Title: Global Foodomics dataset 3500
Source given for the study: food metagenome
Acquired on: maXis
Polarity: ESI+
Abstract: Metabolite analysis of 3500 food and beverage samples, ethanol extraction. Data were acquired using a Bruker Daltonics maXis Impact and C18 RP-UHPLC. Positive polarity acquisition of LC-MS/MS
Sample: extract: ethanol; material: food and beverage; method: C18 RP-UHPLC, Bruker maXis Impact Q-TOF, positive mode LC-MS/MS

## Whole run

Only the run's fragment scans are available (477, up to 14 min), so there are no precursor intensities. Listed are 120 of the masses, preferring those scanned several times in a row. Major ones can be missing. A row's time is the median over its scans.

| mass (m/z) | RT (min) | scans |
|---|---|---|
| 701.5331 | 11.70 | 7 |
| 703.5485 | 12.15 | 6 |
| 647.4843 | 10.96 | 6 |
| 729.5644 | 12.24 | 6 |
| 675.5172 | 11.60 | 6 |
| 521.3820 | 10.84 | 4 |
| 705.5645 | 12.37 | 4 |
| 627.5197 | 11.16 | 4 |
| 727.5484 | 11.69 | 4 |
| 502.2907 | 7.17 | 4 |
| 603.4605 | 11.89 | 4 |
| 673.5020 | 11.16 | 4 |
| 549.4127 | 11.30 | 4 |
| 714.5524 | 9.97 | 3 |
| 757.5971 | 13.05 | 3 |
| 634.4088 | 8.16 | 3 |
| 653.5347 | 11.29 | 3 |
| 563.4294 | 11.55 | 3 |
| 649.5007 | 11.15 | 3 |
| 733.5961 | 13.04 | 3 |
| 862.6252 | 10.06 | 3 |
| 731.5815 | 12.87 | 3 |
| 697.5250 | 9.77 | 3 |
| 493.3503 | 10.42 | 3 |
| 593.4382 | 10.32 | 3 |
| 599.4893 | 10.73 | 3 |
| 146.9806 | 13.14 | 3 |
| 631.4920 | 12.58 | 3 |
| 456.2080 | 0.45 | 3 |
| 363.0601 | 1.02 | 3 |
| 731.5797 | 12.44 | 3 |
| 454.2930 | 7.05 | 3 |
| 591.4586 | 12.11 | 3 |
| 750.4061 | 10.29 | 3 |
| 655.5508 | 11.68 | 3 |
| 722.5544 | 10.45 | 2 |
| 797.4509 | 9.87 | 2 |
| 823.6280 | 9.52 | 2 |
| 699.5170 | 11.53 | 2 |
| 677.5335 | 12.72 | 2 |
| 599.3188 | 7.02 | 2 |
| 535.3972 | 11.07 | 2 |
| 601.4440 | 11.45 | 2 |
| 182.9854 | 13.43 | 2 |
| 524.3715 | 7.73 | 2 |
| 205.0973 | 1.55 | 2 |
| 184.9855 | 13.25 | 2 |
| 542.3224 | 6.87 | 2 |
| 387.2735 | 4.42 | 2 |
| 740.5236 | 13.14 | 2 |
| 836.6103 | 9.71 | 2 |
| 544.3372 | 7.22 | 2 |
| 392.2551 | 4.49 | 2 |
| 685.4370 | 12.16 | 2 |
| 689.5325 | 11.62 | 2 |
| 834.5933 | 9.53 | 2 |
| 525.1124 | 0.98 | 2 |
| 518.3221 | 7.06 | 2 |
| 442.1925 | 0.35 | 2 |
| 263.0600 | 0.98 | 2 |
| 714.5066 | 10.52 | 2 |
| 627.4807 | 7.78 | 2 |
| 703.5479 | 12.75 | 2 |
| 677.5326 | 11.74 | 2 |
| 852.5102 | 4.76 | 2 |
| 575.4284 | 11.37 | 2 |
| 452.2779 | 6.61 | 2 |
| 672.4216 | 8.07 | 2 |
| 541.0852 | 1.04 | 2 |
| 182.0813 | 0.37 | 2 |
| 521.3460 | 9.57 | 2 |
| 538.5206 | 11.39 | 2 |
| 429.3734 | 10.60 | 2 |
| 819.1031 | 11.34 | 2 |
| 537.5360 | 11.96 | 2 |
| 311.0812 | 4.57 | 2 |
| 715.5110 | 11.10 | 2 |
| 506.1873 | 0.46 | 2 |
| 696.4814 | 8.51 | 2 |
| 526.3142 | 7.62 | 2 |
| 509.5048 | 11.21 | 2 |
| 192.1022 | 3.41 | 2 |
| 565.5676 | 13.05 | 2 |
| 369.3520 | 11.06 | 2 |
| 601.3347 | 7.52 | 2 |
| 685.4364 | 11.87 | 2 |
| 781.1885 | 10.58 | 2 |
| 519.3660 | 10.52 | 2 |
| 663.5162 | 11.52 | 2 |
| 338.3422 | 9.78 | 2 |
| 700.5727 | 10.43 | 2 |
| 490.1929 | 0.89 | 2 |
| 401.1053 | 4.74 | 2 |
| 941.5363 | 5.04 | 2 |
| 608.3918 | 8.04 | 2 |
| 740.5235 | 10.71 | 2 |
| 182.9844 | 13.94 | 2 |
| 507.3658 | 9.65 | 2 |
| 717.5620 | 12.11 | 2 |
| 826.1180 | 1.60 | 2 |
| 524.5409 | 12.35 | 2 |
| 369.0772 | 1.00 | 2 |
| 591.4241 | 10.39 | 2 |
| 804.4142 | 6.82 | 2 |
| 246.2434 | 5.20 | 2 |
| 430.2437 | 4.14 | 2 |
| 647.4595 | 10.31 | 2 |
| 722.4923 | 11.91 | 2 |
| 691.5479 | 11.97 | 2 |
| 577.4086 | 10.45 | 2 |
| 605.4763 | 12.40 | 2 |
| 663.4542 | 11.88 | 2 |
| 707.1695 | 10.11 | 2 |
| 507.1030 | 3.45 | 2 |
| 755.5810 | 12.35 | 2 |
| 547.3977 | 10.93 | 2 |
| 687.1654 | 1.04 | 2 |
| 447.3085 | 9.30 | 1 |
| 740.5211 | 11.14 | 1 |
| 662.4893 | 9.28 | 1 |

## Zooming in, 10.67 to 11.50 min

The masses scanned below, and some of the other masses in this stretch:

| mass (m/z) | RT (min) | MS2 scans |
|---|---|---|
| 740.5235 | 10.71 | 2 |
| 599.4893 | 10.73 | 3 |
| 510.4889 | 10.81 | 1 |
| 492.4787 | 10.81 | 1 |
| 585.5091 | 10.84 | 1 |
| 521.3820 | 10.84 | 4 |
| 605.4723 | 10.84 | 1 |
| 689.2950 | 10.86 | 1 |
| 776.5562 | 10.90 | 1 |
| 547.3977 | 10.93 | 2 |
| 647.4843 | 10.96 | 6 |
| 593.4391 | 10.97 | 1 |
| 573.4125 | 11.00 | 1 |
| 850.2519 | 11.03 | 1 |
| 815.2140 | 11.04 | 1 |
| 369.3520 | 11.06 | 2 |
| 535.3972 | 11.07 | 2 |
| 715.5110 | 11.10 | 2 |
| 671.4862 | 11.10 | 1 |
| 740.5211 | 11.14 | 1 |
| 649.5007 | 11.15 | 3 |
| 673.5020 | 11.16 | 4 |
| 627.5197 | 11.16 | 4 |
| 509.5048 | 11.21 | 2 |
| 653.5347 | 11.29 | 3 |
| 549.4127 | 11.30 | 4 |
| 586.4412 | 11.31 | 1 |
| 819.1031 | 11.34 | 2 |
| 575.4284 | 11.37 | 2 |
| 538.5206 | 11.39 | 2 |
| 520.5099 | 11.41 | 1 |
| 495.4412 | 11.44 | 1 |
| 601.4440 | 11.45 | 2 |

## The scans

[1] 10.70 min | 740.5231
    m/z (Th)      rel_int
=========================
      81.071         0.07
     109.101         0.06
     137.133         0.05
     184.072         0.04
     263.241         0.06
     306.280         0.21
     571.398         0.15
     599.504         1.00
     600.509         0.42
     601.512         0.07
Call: Level 3: PE 36:4 | C41H74NO8P | [M+H]+.
Peak assignments: m/z 109.101 C8H13+; m/z 137.133 C10H17+; m/z 306.280 C20H36NO+; m/z 571.398 C31H58NO6P+•; m/z 599.504 C39H67O4+ loss of C2H8NO4P

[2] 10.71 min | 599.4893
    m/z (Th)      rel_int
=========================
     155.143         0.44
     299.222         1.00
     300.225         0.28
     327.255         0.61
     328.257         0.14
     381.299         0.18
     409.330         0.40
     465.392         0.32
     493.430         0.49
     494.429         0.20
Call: Fragments with one fitting formula: 155.143 C10H19O+.

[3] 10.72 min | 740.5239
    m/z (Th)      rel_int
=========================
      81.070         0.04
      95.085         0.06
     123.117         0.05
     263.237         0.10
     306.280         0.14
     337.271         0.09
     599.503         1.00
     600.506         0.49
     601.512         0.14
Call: Lipid: PE 36:4 (C41H74NO8P, [M+H]+).
Peak assignments: m/z 81.070 C6H9+; m/z 95.085 C7H11+; m/z 123.117 C9H15+; m/z 263.237 C18H31O+; m/z 306.280 C20H36NO+; m/z 599.503 C39H67O4+ loss of C2H8NO4P

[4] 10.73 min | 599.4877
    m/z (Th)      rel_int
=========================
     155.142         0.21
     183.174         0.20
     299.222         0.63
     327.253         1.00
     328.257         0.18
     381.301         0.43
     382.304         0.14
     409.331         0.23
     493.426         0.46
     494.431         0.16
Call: Best ion formula, uncertain: C35H67O7+.
Peak assignments: m/z 183.174 C12H23O+; m/z 299.222 C17H31O4+; m/z 327.253 C19H35O4+; m/z 381.301 C23H41O4+; m/z 409.331 C25H45O4+ loss of C10H22O3; m/z 493.426 C31H57O4+ loss of C4H10O3

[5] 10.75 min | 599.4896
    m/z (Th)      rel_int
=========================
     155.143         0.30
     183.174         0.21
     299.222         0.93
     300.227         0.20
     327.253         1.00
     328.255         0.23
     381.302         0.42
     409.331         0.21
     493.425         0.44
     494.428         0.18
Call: Best ion formula, uncertain: C35H67O7+.
Peak assignments: m/z 155.143 C10H19O+; m/z 183.174 C12H23O+; m/z 299.222 C17H31O4+; m/z 327.253 C19H35O4+; m/z 409.331 C25H45O4+ loss of C10H22O3; m/z 493.425 C31H57O4+ loss of C4H10O3

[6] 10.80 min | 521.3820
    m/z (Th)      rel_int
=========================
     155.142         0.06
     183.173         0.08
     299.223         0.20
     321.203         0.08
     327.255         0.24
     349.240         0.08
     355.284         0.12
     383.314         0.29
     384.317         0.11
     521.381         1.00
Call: The ion is C29H54NaO6+. A better scan would help confirm this.

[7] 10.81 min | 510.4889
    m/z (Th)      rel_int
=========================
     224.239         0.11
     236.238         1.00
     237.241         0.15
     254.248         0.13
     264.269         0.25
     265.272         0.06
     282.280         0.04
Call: Likely the lipid Cer 32:1;O2 (C32H63NO3, [M+H]+).
Peak assignments: m/z 236.238 C16H30N+; m/z 254.248 C16H32NO+; m/z 264.269 C18H34N+; m/z 282.280 C18H36NO+

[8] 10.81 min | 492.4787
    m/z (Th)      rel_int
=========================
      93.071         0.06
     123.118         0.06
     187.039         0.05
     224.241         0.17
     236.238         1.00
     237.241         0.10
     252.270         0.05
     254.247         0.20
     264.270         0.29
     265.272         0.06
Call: Appears at about the same time as scan 7, and the two masses fit one molecule, C32H63NO3, as [M+H]+ there and [M+H-H2O]+ here. A weak lead: Cer 32:1;O2, C32H63NO3, [M+H-H2O]+.
Peak assignments: m/z 236.238 C16H30N+; m/z 254.247 C16H32NO+; m/z 264.270 C18H34N+

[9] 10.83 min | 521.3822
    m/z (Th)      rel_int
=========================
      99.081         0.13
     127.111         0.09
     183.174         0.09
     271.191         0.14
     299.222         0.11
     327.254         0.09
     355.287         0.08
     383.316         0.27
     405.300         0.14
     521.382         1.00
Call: Likely formula C29H54O6 ([M+Na]+, ion C29H54NaO6+). Class: Glycerolipids.
Peak assignments: m/z 99.081 C6H11O+; m/z 127.111 C8H15O+; m/z 183.174 C12H23O+; m/z 271.191 C15H27O4+; m/z 299.222 C17H31O4+; m/z 327.254 C19H35O4+ loss of C10H19NaO2; m/z 383.316 C23H43O4+ loss of C6H11NaO2; m/z 521.382 C29H54NaO6+ (precursor)

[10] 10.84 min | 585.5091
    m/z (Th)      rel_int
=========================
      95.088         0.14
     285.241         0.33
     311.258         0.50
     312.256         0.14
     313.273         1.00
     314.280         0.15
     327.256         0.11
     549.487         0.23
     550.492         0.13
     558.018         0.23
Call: Best ion formula, uncertain: C35H69O6+.
Peak assignments: m/z 311.258 C19H35O3+; m/z 313.273 C19H37O3+; m/z 549.487 C35H65O4+ loss of 2 H2O

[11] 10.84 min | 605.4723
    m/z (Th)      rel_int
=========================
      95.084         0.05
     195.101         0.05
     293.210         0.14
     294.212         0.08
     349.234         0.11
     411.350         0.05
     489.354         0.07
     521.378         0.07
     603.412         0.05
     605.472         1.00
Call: No annotation.

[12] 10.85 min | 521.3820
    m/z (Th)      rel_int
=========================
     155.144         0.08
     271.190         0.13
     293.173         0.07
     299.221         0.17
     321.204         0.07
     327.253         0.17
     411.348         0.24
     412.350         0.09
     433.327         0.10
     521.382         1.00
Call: Likely formula C29H54O6 ([M+Na]+, ion C29H54NaO6+).
Peak assignments: m/z 271.190 C15H27O4+; m/z 293.173 C15H26NaO4+; m/z 299.221 C17H31O4+; m/z 321.204 C17H30NaO4+; m/z 327.253 C19H35O4+ loss of C10H19NaO2; m/z 411.348 C25H47O4+ loss of C4H7NaO2; m/z 521.382 C29H54NaO6+ (precursor)

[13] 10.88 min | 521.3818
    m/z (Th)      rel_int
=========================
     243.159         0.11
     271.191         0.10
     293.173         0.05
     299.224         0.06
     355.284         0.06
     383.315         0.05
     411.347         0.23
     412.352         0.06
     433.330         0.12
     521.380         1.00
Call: Likely formula C29H54O6 ([M+Na]+, ion C29H54NaO6+). Class: Glycerolipids.
Peak assignments: m/z 243.159 C13H23O4+; m/z 271.191 C15H27O4+; m/z 293.173 C15H26NaO4+; m/z 355.284 C21H39O4+ loss of C8H15NaO2; m/z 411.347 C25H47O4+ loss of C4H7NaO2; m/z 433.330 C25H46NaO4+ loss of C4H8O2; m/z 521.380 C29H54NaO6+ (precursor)

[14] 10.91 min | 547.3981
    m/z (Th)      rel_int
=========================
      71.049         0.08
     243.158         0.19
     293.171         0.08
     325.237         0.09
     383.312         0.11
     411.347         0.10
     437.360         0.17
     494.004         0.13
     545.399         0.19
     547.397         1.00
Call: The ion is C31H56NaO6+. A better scan would help confirm this.

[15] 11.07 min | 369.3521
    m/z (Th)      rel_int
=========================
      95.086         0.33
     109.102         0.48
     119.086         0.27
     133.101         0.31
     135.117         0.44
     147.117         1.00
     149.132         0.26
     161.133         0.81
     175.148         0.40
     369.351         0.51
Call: The ion is C27H45+.
Peak assignments: m/z 95.086 C7H11+; m/z 109.102 C8H13+; m/z 119.086 C9H11+; m/z 133.101 C10H13+; m/z 135.117 C10H15+; m/z 147.117 C11H15+; m/z 149.132 C11H17+; m/z 161.133 C12H17+; m/z 175.148 C13H19+ loss of C14H26; m/z 369.351 C27H45+ (precursor)

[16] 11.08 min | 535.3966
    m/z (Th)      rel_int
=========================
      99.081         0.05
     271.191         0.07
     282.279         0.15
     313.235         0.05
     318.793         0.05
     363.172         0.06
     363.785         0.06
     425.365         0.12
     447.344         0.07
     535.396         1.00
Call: Best ion formula, uncertain: C30H56NaO6+. A better scan would help confirm this.

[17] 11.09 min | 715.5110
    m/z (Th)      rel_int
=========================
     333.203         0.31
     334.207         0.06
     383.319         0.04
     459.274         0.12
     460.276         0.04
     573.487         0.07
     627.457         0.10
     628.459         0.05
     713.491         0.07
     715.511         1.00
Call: Best ion formula, uncertain: C39H73NO8P+. What was isolated is the M+1 isotope of that ion.

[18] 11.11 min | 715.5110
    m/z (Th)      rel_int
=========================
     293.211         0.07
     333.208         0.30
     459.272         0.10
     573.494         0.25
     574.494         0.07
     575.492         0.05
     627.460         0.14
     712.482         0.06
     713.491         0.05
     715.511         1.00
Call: Not annotated.

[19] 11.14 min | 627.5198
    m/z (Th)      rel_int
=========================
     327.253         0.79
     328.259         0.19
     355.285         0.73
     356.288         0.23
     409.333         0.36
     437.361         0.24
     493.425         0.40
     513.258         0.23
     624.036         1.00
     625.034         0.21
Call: No confident match or formula.

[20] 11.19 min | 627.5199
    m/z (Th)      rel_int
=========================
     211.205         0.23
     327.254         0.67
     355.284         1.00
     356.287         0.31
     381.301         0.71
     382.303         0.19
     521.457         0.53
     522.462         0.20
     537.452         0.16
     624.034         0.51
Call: Ranked ion formulas (unconfirmed): C37H71O7+, score 0.56. If right, neutral C37H70O7, [M+H]+. If C37H71O7+: fragment formulas: 537.452 C33H61O5+, 521.457 C33H61O4+, 381.301 C23H41O4+, 355.284 C21H39O4+, 327.254 C19H35O4+, 211.205 C14H27O+.

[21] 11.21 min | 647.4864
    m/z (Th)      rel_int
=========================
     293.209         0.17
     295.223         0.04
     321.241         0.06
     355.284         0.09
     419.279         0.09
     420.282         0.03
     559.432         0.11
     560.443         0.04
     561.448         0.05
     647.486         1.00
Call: Best ion formula, uncertain: C37H68NaO7+.
Peak assignments: m/z 293.209 C16H30NaO3+; m/z 321.241 C18H34NaO3+; m/z 355.284 C21H39O4+; m/z 419.279 C23H40NaO5+; m/z 647.486 C37H68NaO7+ (precursor)

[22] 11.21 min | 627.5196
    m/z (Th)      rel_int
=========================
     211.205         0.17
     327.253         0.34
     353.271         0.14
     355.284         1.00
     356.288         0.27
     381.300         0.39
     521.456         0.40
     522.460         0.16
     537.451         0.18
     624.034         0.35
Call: Ranked ion formulas (unconfirmed): C37H71O7+, score 0.69. If right, neutral C37H70O7, [M+H]+. If C37H71O7+: fragment formulas: 537.451 C33H61O5+, 521.456 C33H61O4+, 381.300 C23H41O4+, 355.284 C21H39O4+, 327.253 C19H35O4+, 211.205 C14H27O+.

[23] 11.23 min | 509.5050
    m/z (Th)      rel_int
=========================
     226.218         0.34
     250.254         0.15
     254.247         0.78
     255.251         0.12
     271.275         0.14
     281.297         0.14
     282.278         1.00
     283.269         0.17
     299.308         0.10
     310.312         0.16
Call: The ion is C32H65N2O2+. A better scan would help confirm this.

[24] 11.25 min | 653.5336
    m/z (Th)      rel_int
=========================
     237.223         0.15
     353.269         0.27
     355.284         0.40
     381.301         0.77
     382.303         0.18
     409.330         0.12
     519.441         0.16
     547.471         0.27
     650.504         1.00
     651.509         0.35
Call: Unassigned.

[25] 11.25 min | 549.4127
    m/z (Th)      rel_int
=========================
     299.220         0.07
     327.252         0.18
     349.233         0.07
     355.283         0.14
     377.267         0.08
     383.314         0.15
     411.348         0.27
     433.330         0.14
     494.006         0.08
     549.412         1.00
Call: Best ion formula, uncertain: C31H58NaO6+.
Peak assignments: m/z 299.220 C15H32NaO4+; m/z 327.252 C17H36NaO4+; m/z 355.283 C19H40NaO4+ loss of C12H18O2; m/z 377.267 C21H38NaO4+ loss of C10H20O2; m/z 383.314 C21H44NaO4+ loss of C10H14O2; m/z 411.348 C25H47O4+ loss of C6H11NaO2; m/z 433.330 C25H46NaO4+ loss of C6H12O2; m/z 549.412 C31H58NaO6+ (precursor)

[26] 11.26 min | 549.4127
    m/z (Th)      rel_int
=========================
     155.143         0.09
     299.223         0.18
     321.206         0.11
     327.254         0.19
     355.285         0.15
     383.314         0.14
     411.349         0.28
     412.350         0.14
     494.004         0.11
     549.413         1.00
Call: The ion is C31H58NaO6+. A better scan would help confirm this.

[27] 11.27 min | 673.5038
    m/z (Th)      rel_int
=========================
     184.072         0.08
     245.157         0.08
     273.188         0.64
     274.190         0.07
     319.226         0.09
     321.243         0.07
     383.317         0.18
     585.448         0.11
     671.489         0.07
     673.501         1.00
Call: Best ion formula, uncertain: C39H70NaO7+. A better scan would help confirm this.

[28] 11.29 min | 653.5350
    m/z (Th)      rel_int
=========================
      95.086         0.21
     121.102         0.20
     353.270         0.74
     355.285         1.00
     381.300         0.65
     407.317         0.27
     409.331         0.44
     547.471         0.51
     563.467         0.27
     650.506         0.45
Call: Fragments with one fitting formula: 95.086 C7H11+.

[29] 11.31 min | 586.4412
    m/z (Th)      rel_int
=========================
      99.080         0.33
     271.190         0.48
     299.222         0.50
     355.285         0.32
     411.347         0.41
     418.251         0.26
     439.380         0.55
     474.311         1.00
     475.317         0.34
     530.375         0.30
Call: Best ion formula, uncertain: C36H61NO3P+. A better scan would help confirm this.

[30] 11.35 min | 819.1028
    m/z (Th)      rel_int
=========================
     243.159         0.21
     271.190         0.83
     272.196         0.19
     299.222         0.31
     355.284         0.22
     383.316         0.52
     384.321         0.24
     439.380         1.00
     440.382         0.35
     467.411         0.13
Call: No confident match or formula.

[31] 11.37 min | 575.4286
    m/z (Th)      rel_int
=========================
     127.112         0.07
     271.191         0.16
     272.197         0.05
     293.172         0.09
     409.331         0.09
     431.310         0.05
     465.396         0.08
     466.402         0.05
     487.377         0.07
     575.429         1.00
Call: Likely formula C33H60O6 ([M+Na]+, ion C33H60NaO6+).
Peak assignments: m/z 127.112 C8H15O+; m/z 271.191 C15H27O4+; m/z 293.172 C15H26NaO4+; m/z 409.331 C25H45O4+ loss of C8H15NaO2; m/z 465.396 C29H53O4+ loss of C4H7NaO2; m/z 575.429 C33H60NaO6+ (precursor)

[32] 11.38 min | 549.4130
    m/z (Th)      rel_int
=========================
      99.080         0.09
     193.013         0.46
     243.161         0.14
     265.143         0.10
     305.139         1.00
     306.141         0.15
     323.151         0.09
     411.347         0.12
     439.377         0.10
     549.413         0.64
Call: Best ion formula, uncertain: C31H58NaO6+. A better scan would help confirm this.

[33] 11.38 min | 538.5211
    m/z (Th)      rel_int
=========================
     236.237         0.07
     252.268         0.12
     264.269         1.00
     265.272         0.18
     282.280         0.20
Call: Lipid: Cer 18:1;O2/16:0 (C34H67NO3, [M+H]+). Double-bond positions are not determined.
Peak assignments: m/z 236.237 C16H30N+; m/z 252.268 C17H34N+; m/z 264.269 C18H34N+; m/z 282.280 C18H36NO+

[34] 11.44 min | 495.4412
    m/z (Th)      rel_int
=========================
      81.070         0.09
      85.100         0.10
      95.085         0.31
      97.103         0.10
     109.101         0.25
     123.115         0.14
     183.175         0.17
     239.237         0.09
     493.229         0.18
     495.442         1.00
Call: Fragments with one fitting formula: 95.085 C7H11+, 81.070 C6H9+.

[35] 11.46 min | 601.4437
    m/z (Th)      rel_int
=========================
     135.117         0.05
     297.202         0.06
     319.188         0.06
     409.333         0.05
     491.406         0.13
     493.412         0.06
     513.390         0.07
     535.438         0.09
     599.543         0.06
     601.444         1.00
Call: The ion is C35H62NaO6+. A better scan would help confirm this.

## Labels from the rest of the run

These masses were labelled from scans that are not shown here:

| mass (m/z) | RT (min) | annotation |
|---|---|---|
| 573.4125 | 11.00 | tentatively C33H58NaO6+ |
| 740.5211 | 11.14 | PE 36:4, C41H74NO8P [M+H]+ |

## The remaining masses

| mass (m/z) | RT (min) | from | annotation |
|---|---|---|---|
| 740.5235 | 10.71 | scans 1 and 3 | PE 36:4, C41H74NO8P [M+H]+ |
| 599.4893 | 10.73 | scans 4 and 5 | tentatively C35H67O7+ |
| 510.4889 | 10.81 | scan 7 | likely Cer 32:1;O2, C32H63NO3 [M+H]+ |
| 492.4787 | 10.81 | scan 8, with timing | probably [M+H-H2O]+ of the molecule that gives 510.4889 (likely Cer 32:1;O2) |
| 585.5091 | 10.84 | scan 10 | tentatively C35H69O6+ |
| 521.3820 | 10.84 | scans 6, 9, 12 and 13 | probably C29H54O6 [M+Na]+ |
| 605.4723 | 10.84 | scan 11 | unknown |
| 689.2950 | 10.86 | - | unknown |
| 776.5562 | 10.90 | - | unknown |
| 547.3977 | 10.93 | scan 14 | probably C31H56NaO6+ |
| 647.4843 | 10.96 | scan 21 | tentatively C37H68NaO7+ |
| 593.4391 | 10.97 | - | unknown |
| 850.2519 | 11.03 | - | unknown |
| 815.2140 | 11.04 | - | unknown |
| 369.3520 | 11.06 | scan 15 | C27H45+ |
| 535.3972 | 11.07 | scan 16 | tentatively C30H56NaO6+ |
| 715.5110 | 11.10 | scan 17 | perhaps an isotope peak of C39H73NO8P+ |
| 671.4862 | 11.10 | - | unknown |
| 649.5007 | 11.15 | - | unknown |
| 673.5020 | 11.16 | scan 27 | tentatively C39H70NaO7+ |
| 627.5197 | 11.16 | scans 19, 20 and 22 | unknown |
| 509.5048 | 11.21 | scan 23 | probably C32H65N2O2+ |
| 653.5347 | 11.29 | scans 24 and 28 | unknown |
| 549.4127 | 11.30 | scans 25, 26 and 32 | tentatively C31H58NaO6+ |
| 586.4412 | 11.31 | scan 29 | tentatively C36H61NO3P+ |
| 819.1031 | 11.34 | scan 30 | unknown |
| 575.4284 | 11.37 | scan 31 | probably C33H60O6 [M+Na]+ |
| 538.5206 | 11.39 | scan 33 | Cer 18:1;O2/16:0, C34H67NO3 [M+H]+ |
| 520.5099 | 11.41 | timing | probably [M+H-H2O]+ of the molecule that gives 538.5206 (Cer 18:1;O2/16:0) |
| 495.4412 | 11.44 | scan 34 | unknown |
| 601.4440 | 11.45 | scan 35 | probably C35H62NaO6+ |

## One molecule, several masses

- At 10.81 min, 2 masses probably come from one molecule, likely Cer 32:1;O2 (C32H63NO3): 510.4889 [M+H]+ and 492.4787 [M+H-H2O]+.
- At 11.39 min, 2 masses probably come from one molecule, Cer 18:1;O2/16:0 (C34H67NO3): 538.5206 [M+H]+ and 520.5099 [M+H-H2O]+.